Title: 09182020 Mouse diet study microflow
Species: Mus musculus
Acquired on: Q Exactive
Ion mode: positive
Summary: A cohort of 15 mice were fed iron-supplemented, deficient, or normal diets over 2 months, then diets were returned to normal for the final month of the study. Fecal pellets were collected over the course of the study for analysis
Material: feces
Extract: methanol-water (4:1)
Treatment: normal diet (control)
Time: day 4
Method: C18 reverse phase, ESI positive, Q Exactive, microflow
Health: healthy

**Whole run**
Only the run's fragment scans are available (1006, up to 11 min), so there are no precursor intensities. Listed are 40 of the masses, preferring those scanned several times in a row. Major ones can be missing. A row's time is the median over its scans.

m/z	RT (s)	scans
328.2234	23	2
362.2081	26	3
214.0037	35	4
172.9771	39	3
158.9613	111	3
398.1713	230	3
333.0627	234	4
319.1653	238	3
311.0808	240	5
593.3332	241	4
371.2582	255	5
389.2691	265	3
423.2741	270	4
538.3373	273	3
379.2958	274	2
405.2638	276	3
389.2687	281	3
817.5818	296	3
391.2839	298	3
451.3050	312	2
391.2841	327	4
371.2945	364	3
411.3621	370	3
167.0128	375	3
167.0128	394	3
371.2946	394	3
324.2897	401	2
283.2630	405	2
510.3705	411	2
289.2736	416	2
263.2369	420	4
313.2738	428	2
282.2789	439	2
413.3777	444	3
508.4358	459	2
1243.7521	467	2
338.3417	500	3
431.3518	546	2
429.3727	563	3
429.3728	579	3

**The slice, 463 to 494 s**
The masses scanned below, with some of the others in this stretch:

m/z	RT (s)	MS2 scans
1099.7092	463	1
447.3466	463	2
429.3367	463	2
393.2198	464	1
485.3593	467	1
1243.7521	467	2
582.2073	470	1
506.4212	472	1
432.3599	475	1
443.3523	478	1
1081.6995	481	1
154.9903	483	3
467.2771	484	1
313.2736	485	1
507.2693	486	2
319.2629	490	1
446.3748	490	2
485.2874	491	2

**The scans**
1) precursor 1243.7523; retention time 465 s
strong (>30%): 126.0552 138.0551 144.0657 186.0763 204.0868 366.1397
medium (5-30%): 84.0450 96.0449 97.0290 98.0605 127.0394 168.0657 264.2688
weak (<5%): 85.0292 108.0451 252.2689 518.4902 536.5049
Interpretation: Assigned ions: 366.1397 C14H24NO10+, 204.0868 C8H14NO5+, 186.0763 C8H12NO4+. [M+H]+ of C60H110N2O24; a weak lead is iGb4Cer t18:0/16:1, CCCCCCC=CCCCCCCCC(=O)NC(COC1OC(CO)C(OC2OC(CO)C(O)C(OC3OC(CO)C(O)C(OC4OC(CO)C(O)C(O)C4NC(C)=O)C3O)C2O)C(O)C1O)C(O)C(O)CCCCCCCCCCCCCC or something close to it. Class: Sphingolipids.

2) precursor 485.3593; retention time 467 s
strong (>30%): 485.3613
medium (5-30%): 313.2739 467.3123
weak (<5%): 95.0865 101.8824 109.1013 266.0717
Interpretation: Likely formula C29H50O4 ([M+Na]+, ion C29H50NaO4+). Class: Prenol lipids. Another ion of the same compound would help confirm this.

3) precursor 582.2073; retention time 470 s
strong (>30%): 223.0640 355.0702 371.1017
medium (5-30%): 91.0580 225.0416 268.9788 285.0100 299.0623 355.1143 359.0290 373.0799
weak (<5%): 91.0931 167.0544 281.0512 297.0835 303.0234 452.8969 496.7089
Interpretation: Likely siloxane background ion.

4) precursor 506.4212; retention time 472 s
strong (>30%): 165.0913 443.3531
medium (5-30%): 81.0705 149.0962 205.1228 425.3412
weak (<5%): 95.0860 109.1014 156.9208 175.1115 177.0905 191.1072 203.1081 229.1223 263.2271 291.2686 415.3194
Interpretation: Fragment formulas: 443.3531 C29H47O3+, 165.0913 C10H13O2+. Ion formula probably C31H56NO4+.
Chance of each structure for C31H52O4 [M+NH4]+:
CCOC(=O)C(C)CCCC(C)CCCC(C)CCCC1(C)CCc2c(C)c(O)c(C)c(C)c2O1 (in silico) 0.16
not listed 0.84

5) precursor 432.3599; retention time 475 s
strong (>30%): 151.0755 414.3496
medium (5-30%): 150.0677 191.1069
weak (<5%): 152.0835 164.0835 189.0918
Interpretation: Mass differences fit H2O to 414.3496. Candidate ion formulas, none certain: C24H51NO3P+, score 0.19.

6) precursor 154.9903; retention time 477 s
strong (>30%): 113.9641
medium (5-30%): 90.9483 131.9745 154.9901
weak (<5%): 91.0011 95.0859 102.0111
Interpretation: Likely iron adduct ion: FeC4H7N2O+.

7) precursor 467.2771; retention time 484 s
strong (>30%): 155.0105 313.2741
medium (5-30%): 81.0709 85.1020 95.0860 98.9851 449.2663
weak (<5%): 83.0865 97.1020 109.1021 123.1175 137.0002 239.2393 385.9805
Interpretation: Fragment formulas: 449.2663 C22H42O7P+, 313.2741 C19H37O3+, 155.0105 C3H8O5P+, 98.9851 H4O4P+, 95.0860 C7H11+, 81.0709 C6H9+. Ion formula probably C22H44O8P+.

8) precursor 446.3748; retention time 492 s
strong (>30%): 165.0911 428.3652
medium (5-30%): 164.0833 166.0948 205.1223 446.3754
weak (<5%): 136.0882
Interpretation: Mass differences fit H2O to 428.3652. Candidate ion formulas, none certain: C27H48N3O2+, score 0.64. Top candidate: [M+H]+ of C27H47N3O2. Under C27H48N3O2+: fragment formulas: 428.3652 C27H46N3O+, 205.1223 C13H17O2+, 165.0911 C10H13O2+.

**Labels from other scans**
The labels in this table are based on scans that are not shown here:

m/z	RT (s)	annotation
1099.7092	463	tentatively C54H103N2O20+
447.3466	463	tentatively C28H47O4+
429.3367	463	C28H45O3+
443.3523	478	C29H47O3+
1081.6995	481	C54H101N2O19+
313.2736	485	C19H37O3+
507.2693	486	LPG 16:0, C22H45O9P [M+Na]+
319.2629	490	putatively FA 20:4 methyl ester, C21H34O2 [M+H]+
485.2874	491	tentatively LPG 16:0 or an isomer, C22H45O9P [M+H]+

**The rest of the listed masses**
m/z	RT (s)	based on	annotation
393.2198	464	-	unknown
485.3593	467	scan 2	probably C29H50O4 [M+Na]+
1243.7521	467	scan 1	tentatively iGb4Cer t18:0/16:1 or an isomer, C60H110N2O24 [M+H]+
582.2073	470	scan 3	probably a siloxane background ion
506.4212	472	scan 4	tentatively C31H56NO4+
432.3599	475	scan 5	unknown
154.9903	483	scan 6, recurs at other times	probably an iron adduct ion (perhaps background, or a peak's tail)
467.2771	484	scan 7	tentatively C22H44O8P+
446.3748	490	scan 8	unknown